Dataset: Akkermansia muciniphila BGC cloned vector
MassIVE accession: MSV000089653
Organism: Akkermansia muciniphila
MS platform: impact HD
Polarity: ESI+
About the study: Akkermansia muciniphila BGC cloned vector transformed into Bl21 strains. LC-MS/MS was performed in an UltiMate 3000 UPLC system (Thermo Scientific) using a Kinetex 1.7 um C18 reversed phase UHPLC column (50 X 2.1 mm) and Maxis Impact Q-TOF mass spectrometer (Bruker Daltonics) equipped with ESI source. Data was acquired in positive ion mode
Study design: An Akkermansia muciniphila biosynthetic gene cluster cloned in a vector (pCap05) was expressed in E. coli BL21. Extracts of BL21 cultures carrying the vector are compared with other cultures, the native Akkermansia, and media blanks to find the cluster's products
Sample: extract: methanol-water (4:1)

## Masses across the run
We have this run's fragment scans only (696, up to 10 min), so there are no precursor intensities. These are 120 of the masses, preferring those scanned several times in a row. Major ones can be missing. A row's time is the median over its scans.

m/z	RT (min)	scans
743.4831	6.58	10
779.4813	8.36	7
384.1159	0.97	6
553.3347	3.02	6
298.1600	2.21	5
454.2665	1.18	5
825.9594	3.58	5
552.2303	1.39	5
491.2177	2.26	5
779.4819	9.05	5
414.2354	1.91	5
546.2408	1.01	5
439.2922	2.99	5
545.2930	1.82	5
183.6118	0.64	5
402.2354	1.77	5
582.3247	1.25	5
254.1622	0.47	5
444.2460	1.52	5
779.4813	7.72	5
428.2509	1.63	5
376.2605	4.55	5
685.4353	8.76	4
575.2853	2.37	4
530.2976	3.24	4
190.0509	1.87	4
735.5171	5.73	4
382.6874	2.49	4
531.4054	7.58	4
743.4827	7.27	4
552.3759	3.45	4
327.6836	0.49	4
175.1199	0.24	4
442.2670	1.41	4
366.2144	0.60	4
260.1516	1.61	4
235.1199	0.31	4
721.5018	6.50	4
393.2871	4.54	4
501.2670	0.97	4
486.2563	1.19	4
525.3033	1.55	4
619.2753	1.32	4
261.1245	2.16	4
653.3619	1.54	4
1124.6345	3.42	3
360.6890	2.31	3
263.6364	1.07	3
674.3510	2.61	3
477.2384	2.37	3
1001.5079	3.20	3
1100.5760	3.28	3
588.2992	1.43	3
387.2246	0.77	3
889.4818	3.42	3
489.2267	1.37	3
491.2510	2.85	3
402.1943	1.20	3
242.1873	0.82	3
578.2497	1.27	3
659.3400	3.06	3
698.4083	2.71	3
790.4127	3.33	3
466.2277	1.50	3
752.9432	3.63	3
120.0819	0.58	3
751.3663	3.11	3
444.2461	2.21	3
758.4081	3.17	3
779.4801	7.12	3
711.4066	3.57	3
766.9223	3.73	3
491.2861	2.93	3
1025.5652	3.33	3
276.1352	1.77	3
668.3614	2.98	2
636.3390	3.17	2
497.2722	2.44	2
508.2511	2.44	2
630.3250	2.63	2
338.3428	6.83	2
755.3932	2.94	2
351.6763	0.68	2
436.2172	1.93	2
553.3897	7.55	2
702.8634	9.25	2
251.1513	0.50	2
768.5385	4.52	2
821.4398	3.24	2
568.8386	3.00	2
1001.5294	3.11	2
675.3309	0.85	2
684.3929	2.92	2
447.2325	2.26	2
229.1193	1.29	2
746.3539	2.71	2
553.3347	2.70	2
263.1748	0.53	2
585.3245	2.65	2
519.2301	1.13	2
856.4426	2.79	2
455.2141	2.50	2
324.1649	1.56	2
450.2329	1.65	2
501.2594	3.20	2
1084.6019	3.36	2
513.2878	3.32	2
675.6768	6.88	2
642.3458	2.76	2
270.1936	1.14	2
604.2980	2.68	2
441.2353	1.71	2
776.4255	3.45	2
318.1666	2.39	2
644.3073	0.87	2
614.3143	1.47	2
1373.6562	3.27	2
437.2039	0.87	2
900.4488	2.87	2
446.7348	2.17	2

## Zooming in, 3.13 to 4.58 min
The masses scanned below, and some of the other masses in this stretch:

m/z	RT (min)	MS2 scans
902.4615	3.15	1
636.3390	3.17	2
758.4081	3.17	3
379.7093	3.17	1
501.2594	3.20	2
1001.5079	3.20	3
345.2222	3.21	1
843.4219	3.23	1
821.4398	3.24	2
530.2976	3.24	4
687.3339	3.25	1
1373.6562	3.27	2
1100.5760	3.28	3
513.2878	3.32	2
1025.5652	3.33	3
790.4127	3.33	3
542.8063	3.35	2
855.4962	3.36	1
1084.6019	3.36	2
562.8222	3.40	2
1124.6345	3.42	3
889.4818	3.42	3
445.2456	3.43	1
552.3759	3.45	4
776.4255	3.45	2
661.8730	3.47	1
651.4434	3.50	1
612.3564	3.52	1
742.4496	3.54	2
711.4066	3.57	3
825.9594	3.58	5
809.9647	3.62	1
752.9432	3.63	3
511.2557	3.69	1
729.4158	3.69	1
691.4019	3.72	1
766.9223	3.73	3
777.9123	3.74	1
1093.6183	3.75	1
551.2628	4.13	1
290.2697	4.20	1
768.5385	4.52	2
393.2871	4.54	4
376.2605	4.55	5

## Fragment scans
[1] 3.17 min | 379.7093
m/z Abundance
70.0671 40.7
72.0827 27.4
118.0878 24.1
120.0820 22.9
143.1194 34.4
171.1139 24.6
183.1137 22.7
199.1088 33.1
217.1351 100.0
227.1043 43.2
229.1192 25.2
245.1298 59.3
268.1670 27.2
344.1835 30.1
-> Low-mass fragments fit 120.0820 C8H10N+, 118.0878 C5H12NO2+. No confident formula. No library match.

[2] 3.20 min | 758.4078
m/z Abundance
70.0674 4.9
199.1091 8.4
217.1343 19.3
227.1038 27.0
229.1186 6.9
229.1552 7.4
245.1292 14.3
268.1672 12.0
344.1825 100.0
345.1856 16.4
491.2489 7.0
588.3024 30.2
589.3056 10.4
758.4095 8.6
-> Likely formula C37H55N7O10 ([M+H]+, ion C37H56N7O10+). Estimated probability 0.88. Class: Carboxylic acids and derivatives.
Structure candidates for C37H55N7O10 [M+H]+, most likely first:
CC(NC(=O)C(N)C(C)C)C(=O)N1CCCC1C(=O)NC(Cc1ccccc1)C(=O)N1CCCC1C(=O)NC(CCC(=O)O)C(=O)NC(C(=O)O)C(C)C (in silico), p=0.22
none of these, p=0.78
Peak formulas, by exact mass:
758.4095 C37H56N7O10+ precursor
268.1672 C13H22N3O3+
245.1292 C14H17N2O2+
229.1552 C11H21N2O3+
217.1343 C13H17N2O+
199.1091 C9H15N2O3+

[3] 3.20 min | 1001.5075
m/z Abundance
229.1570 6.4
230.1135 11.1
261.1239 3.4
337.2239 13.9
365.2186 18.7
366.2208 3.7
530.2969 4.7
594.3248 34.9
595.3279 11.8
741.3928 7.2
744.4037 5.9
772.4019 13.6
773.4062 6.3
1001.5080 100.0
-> Tentatively CCC(C)C(NC(=O)C1CCCN1C(=O)CNC(=O)C1CCCN1C(=O)C(Cc1ccccc1)NC(=O)C1CCCN1C(=O)C(N)Cc1ccc(O)cc1)C(=O)N1CCCC1C(=O)NC(CC(N)=O)C(=O)O or a related isomer (C50H68N10O12, [M+H]+). Estimated probability 0.51. Class: Carboxylic acids and derivatives.
Structure candidates for C50H68N10O12 [M+H]+, most likely first:
CCC(C)C(NC(=O)C1CCCN1C(=O)CNC(=O)C1CCCN1C(=O)C(Cc1ccccc1)NC(=O)C1CCCN1C(=O)C(N)Cc1ccc(O)cc1)C(=O)N1CCCC1C(=O)NC(CC(N)=O)C(=O)O, p=0.38
none of these, p=0.62
Peak formulas, by exact mass:
1001.5080 C50H69N10O12+ precursor
229.1570 C11H21N2O3+

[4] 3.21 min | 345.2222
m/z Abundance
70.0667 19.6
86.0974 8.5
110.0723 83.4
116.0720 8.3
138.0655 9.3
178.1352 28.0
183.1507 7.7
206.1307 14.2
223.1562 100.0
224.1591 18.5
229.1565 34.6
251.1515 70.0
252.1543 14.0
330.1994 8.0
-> Likely magnesium adduct ion: MgC13H34N2O5Na+. Estimated probability 0.51.

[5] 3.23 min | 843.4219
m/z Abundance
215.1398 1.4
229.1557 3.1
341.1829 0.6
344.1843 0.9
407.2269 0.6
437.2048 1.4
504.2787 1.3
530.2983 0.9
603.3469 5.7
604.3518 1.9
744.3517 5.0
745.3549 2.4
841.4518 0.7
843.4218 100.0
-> Likely formula C38H60N8O12 ([M+Na]+, ion C38H60N8NaO12+). Another ion of the same compound would help confirm this. Estimated probability 0.84.

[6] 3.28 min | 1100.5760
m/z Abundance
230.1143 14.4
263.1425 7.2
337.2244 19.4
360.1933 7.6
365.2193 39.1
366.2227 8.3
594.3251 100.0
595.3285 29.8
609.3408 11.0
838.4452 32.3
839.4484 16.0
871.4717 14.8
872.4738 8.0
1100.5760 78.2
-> Ion formula C55H78N11O13+; adduct and structure open. Estimated probability 0.98.
Peak formulas, by exact mass:
1100.5760 C55H78N11O13+ precursor
263.1425 C14H19N2O3+

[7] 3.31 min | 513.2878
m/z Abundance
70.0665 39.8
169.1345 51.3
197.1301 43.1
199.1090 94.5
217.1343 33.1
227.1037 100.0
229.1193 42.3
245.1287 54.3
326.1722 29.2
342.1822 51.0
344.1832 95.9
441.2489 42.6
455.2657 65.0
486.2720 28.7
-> Low-mass fragments fit 70.0665 C4H8N+. No confident formula. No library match.

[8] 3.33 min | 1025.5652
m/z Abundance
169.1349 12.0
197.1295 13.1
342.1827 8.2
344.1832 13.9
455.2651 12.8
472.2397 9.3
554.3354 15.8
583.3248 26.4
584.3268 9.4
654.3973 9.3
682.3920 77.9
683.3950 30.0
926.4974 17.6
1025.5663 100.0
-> Best ion formula, uncertain: C50H77N10O13+. Estimated probability 0.52.
Peak formulas, by exact mass:
1025.5663 C50H77N10O13+ precursor
197.1295 C10H17N2O2+
169.1349 C9H17N2O+

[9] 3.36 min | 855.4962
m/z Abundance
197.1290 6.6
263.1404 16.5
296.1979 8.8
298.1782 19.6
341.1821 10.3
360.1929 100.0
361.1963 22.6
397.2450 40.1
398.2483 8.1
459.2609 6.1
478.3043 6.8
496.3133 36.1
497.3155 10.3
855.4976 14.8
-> Tentatively CC(C)C(NC(=O)C(NC(=O)C1CCCN1C(=O)C(N)C(C)O)C(C)C)C(=O)NC(C(=O)N1CCCC1C(=O)N1CCCC1C(=O)NC(Cc1ccccc1)C(=O)O)C(C)C or a related isomer (C43H66N8O10, [M+H]+). Estimated probability 0.60.
Peak formulas, by exact mass:
855.4976 C43H67N8O10+ precursor
296.1979 C15H26N3O3+
197.1290 C10H17N2O2+

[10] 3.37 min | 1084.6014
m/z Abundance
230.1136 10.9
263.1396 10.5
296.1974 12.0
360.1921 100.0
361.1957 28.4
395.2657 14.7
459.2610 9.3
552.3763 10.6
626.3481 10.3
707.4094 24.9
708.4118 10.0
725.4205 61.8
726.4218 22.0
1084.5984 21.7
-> Tentatively CC(C)C(NC(=O)C(NC(=O)C1CCCN1C(=O)C(NC(=O)C(CCC(N)=O)NC(=O)C(N)C(C)O)C(C)O)C(C)C)C(=O)NC(C(=O)N1CCCC1C(=O)N1CCCC1C(=O)NC(Cc1ccccc1)C(=O)O)C(C)C or a related isomer (C52H81N11O14, [M+H]+). Estimated probability 0.51.
Structure candidates for C52H81N11O14 [M+H]+, most likely first:
CC(C)C(NC(=O)C(NC(=O)C1CCCN1C(=O)C(NC(=O)C(CCC(N)=O)NC(=O)C(N)C(C)O)C(C)O)C(C)C)C(=O)NC(C(=O)N1CCCC1C(=O)N1CCCC1C(=O)NC(Cc1ccccc1)C(=O)O)C(C)C, p=0.15
none of these, p=0.85

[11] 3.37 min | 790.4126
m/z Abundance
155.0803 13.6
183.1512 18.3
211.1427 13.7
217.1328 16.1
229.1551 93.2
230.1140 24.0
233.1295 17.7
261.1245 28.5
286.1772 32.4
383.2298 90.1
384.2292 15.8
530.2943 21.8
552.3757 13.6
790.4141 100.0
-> Tentatively CCC(C)C(NC(=O)C1CCCN1C(=O)CNC(=O)C1CCCN1C(=O)C(Cc1ccccc1)NC(=O)C1CCCN1C(=O)C(N)Cc1ccc(O)cc1)C(=O)O or a related isomer (C41H55N7O9, [M+H]+). Estimated probability 0.70.
Peak formulas, by exact mass:
790.4141 C41H56N7O9+ precursor
261.1245 C14H17N2O3+
233.1295 C13H17N2O2+
211.1427 C6H19N4O4+
183.1512 C10H19N2O+

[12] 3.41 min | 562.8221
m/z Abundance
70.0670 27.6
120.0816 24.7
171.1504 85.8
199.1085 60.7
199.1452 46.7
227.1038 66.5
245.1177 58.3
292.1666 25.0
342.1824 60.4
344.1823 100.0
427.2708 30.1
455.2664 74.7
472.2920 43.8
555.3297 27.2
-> Low-mass fragments fit 120.0816 C8H10N+. No confident formula. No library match.

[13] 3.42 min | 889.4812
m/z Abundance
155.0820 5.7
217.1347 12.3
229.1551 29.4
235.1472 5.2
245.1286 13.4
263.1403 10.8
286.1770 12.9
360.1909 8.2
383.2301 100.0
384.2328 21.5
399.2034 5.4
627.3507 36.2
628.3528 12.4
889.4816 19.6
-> Tentatively CCC(C)C(NC(=O)C1CCCN1C(=O)CNC(=O)C1CCCN1C(=O)C(Cc1ccccc1)NC(=O)C1CCCN1C(=O)C(Cc1ccc(O)cc1)NC(=O)C(N)C(C)C)C(=O)O or a related isomer (C46H64N8O10, [M+H]+). Estimated probability 0.51.
Structure candidates for C46H64N8O10 [M+H]+, most likely first:
CCC(C)C(NC(=O)C1CCCN1C(=O)CNC(=O)C1CCCN1C(=O)C(Cc1ccccc1)NC(=O)C1CCCN1C(=O)C(Cc1ccc(O)cc1)NC(=O)C(N)C(C)C)C(=O)O, p=0.38
none of these, p=0.62
Peak formulas, by exact mass:
889.4816 C46H65N8O10+ precursor
286.1770 C13H24N3O4+
235.1472 C13H19N2O2+
217.1347 C13H17N2O+
155.0820 C7H11N2O2+

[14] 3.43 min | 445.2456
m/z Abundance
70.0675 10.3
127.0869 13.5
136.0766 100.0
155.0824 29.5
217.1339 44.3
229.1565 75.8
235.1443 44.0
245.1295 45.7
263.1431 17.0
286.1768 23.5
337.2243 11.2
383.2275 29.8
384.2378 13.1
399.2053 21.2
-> Neutral losses: C2H6O to 399.2053. No confident formula. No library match.

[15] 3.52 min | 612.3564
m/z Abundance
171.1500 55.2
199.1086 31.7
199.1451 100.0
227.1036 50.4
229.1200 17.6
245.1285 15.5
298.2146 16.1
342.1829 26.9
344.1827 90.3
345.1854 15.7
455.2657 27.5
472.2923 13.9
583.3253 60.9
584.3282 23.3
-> No confident formula. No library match.

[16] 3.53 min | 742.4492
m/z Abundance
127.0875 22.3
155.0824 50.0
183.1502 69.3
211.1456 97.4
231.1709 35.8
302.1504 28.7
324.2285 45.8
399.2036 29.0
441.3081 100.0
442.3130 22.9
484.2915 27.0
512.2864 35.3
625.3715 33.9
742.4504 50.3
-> Tentatively CCC(C)C(NC(=O)C1CCCN1C(=O)C(Cc1ccccc1)NC(=O)C1CCCN1C(=O)CN)C(=O)NC(CC(C)C)C(=O)NC(C(=O)O)C(C)C or a related isomer (C38H59N7O8, [M+H]+). Estimated probability 0.52. Class: Polypeptides.
Peak formulas, by exact mass:
742.4504 C38H60N7O8+ precursor
625.3715 C33H49N6O6+
231.1709 C11H23N2O3+
211.1456 C11H19N2O2+
183.1502 C10H19N2O+
155.0824 C7H11N2O2+
127.0875 C6H11N2O+

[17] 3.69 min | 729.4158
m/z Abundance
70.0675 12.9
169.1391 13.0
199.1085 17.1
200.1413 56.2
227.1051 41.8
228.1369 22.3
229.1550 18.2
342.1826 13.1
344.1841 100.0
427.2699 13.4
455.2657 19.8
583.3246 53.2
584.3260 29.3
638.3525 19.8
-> Neutral losses: C3H9NO2 to 638.3525. No confident formula. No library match.

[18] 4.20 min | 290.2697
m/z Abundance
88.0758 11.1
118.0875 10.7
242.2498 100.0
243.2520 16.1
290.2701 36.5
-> Likely formula C16H35NO3 ([M+H]+, ion C16H36NO3+). Estimated probability 0.81.
Structure candidates for C16H35NO3 [M+H]+, most likely first:
N,N-bis(2-hydroxyethyl)dodecan-1-amine oxide, CCCCCCCCCCCC[N+]([O-])(CCO)CCO, p=0.46
none of these, p=0.54
Peak formulas, by exact mass:
290.2701 C16H36NO3+ precursor
242.2498 C15H32NO+
118.0875 C5H12NO2+
88.0758 C4H10NO+

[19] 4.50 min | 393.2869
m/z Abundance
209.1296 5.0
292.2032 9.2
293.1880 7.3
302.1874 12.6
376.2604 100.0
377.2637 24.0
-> [M+NH4]+ of C21H33N3O3; best candidate, uncertain: CC(C)(C)C(=O)Nc1cc(NC(=O)C(C)(C)C)cc(NC(=O)C(C)(C)C)c1. Estimated probability 0.67.
Structure candidates for C21H33N3O3 [M+NH4]+, most likely first:
CC(C)(C)C(=O)Nc1cc(NC(=O)C(C)(C)C)cc(NC(=O)C(C)(C)C)c1, p=0.67
N-[3,5-bis(2-methylbutanoylamino)phenyl]-2-methylbutanamide, CCC(C)C(=O)Nc1cc(NC(=O)C(C)CC)cc(NC(=O)C(C)CC)c1, p=0.05
none of these, p=0.28
Peak formulas, by exact mass:
376.2604 C21H34N3O3+
293.1880 C16H25N2O3+
292.2032 C16H26N3O2+
209.1296 C11H17N2O2+

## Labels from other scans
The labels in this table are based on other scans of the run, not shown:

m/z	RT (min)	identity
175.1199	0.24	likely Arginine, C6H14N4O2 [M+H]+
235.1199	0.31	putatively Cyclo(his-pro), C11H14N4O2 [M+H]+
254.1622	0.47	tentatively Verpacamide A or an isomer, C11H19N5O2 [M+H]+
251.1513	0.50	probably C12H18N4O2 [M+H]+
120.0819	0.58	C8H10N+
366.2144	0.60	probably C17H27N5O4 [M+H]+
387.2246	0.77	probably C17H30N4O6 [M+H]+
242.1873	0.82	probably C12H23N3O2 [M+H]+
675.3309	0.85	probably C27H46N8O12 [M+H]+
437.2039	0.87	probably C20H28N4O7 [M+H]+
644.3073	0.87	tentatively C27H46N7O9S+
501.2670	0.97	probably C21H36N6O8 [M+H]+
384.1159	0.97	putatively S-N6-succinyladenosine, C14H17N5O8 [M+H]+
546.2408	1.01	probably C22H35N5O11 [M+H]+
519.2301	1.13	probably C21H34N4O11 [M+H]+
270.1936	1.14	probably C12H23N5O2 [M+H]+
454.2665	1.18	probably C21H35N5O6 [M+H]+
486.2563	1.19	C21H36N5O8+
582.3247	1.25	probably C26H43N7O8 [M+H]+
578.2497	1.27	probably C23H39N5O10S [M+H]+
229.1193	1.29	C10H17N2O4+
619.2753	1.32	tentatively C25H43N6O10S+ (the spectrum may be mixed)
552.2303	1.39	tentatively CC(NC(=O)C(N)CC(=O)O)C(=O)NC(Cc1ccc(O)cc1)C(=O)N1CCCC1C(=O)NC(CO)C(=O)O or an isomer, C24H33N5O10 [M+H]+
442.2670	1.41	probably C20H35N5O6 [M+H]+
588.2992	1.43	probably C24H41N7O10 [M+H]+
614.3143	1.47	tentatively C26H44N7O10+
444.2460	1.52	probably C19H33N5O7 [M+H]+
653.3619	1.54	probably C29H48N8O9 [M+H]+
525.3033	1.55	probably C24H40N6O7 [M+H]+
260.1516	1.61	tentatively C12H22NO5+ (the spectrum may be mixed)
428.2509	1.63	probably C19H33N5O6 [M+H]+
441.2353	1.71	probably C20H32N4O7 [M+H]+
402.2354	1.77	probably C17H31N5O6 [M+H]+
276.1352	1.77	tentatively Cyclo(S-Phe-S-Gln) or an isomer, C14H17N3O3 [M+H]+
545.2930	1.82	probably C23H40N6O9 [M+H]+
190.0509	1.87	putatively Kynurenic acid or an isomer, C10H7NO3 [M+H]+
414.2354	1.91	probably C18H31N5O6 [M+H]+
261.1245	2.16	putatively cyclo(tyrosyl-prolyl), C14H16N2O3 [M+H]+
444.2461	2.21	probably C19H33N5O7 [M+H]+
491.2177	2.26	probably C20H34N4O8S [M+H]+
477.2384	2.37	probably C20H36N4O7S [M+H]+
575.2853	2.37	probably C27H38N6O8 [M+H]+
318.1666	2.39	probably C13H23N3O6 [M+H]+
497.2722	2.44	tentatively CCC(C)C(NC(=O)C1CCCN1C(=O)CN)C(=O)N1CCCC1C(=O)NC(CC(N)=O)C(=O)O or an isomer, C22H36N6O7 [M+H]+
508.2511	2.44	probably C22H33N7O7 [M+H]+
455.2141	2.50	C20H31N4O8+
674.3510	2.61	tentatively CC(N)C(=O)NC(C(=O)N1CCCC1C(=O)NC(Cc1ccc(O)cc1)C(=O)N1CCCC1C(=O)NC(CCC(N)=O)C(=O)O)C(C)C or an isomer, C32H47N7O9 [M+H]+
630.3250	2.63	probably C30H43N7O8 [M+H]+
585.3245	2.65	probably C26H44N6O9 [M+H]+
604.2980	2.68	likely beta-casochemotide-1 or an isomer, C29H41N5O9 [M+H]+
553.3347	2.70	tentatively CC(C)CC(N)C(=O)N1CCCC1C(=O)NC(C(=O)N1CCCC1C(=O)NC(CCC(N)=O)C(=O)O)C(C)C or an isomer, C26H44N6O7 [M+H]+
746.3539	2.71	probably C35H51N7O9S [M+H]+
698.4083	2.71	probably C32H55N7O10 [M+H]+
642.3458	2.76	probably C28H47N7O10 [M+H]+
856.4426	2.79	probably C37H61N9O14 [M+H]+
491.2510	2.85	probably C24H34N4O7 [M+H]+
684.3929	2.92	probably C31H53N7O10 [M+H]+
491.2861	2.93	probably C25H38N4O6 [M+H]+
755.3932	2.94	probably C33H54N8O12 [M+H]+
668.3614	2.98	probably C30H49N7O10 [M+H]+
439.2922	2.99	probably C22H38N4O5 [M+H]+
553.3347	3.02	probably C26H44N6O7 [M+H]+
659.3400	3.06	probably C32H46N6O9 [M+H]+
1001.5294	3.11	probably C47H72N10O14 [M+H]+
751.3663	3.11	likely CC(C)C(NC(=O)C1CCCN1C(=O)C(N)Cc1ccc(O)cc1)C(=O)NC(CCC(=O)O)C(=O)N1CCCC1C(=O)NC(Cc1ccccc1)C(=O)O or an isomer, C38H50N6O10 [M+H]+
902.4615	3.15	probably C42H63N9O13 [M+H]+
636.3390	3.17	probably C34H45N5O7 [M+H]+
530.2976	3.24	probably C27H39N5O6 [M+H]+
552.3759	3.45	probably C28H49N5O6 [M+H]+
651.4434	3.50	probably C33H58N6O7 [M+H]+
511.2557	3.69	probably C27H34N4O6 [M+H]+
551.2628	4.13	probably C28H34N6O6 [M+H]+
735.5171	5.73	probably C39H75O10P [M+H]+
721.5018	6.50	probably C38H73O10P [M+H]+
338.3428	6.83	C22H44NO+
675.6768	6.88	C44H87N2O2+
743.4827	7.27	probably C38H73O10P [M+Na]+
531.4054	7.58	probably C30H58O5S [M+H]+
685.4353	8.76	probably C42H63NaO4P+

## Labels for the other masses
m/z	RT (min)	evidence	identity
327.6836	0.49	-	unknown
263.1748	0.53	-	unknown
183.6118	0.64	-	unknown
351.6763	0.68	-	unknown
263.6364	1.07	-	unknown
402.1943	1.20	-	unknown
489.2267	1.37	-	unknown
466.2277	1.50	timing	probably [M+Na]+ of the molecule that gives 444.2460 (C19H33N5O7)
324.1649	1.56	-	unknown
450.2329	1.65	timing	probably [M+Na]+ of the molecule that gives 428.2509 (C19H33N5O6)
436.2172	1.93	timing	probably [M+Na]+ of the molecule that gives 414.2354 (C18H31N5O6)
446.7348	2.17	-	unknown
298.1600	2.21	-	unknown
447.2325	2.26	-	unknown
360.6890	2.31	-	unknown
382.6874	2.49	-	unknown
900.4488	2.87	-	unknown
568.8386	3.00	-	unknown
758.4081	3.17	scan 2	probably C37H55N7O10 [M+H]+
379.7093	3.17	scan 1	unknown
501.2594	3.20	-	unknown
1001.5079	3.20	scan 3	tentatively CCC(C)C(NC(=O)C1CCCN1C(=O)CNC(=O)C1CCCN1C(=O)C(Cc1ccccc1)NC(=O)C1CCCN1C(=O)C(N)Cc1ccc(O)cc1)C(=O)N1CCCC1C(=O)NC(CC(N)=O)C(=O)O or an isomer, C50H68N10O12 [M+H]+
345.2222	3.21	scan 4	probably a magnesium adduct ion
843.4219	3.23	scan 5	probably C38H60N8O12 [M+Na]+
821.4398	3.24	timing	probably [M+H]+ of the molecule that gives 843.4219 (C38H60N8O12)
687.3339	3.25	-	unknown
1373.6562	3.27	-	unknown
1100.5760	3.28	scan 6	C55H78N11O13+
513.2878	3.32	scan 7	unknown
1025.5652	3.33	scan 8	tentatively C50H77N10O13+
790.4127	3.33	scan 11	tentatively CCC(C)C(NC(=O)C1CCCN1C(=O)CNC(=O)C1CCCN1C(=O)C(Cc1ccccc1)NC(=O)C1CCCN1C(=O)C(N)Cc1ccc(O)cc1)C(=O)O or an isomer, C41H55N7O9 [M+H]+
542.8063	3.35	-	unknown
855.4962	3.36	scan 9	tentatively CC(C)C(NC(=O)C(NC(=O)C1CCCN1C(=O)C(N)C(C)O)C(C)C)C(=O)NC(C(=O)N1CCCC1C(=O)N1CCCC1C(=O)NC(Cc1ccccc1)C(=O)O)C(C)C or an isomer, C43H66N8O10 [M+H]+
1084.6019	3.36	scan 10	tentatively CC(C)C(NC(=O)C(NC(=O)C1CCCN1C(=O)C(NC(=O)C(CCC(N)=O)NC(=O)C(N)C(C)O)C(C)O)C(C)C)C(=O)NC(C(=O)N1CCCC1C(=O)N1CCCC1C(=O)NC(Cc1ccccc1)C(=O)O)C(C)C or an isomer, C52H81N11O14 [M+H]+
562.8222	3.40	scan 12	unknown
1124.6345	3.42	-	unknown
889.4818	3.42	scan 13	tentatively CCC(C)C(NC(=O)C1CCCN1C(=O)CNC(=O)C1CCCN1C(=O)C(Cc1ccccc1)NC(=O)C1CCCN1C(=O)C(Cc1ccc(O)cc1)NC(=O)C(N)C(C)C)C(=O)O or an isomer, C46H64N8O10 [M+H]+
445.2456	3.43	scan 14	unknown
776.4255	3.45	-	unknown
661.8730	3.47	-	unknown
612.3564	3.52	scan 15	unknown
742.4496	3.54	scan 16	tentatively CCC(C)C(NC(=O)C1CCCN1C(=O)C(Cc1ccccc1)NC(=O)C1CCCN1C(=O)CN)C(=O)NC(CC(C)C)C(=O)NC(C(=O)O)C(C)C or an isomer, C38H59N7O8 [M+H]+
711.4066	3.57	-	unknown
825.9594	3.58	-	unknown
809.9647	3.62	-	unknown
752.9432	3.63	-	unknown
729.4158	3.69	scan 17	unknown
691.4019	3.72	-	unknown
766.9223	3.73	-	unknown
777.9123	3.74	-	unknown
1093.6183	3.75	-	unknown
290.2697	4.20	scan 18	probably C16H35NO3 [M+H]+
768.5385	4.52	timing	probably [2M+NH4]+ of the molecule that gives 393.2871 (C21H33N3O3), usually a lab contaminant
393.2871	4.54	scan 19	tentatively CC(C)(C)C(=O)Nc1cc(NC(=O)C(C)(C)C)cc(NC(=O)C(C)(C)C)c1, C21H33N3O3 [M+NH4]+, usually a lab contaminant
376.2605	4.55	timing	probably [M+H]+ of the molecule that gives 393.2871 (C21H33N3O3), usually a lab contaminant
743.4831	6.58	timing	probably [M+Na]+ of the molecule that gives 721.5018 (C38H73O10P)
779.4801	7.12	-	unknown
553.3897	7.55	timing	probably [M+Na]+ of the molecule that gives 531.4054 (C30H58O5S)
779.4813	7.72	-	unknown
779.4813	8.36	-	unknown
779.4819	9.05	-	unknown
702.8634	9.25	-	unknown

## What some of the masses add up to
- At 1.52 min, 2 masses probably come from one molecule, C19H33N5O7: 444.2460 [M+H]+ and 466.2277 [M+Na]+.
- At 1.63 min, 2 masses probably come from one molecule, C19H33N5O6: 428.2509 [M+H]+ and 450.2329 [M+Na]+.
- At 1.91 min, 2 masses probably come from one molecule, C18H31N5O6: 414.2354 [M+H]+ and 436.2172 [M+Na]+.
- At 3.23 min, 2 masses probably come from one molecule, C38H60N8O12: 843.4219 [M+Na]+ and 821.4398 [M+H]+.
- At 4.54 min, 3 masses probably come from one molecule, tentatively CC(C)(C)C(=O)Nc1cc(NC(=O)C(C)(C)C)cc(NC(=O)C(C)(C)C)c1 (C21H33N3O3), usually a lab contaminant: 393.2871 [M+NH4]+, 376.2605 [M+H]+ and 768.5385 [2M+NH4]+.
- At 6.50 min, 2 masses probably come from one molecule, C38H73O10P: 721.5018 [M+H]+ and 743.4831 [M+Na]+.
- At 7.58 min, 2 masses probably come from one molecule, C30H58O5S: 531.4054 [M+H]+ and 553.3897 [M+Na]+.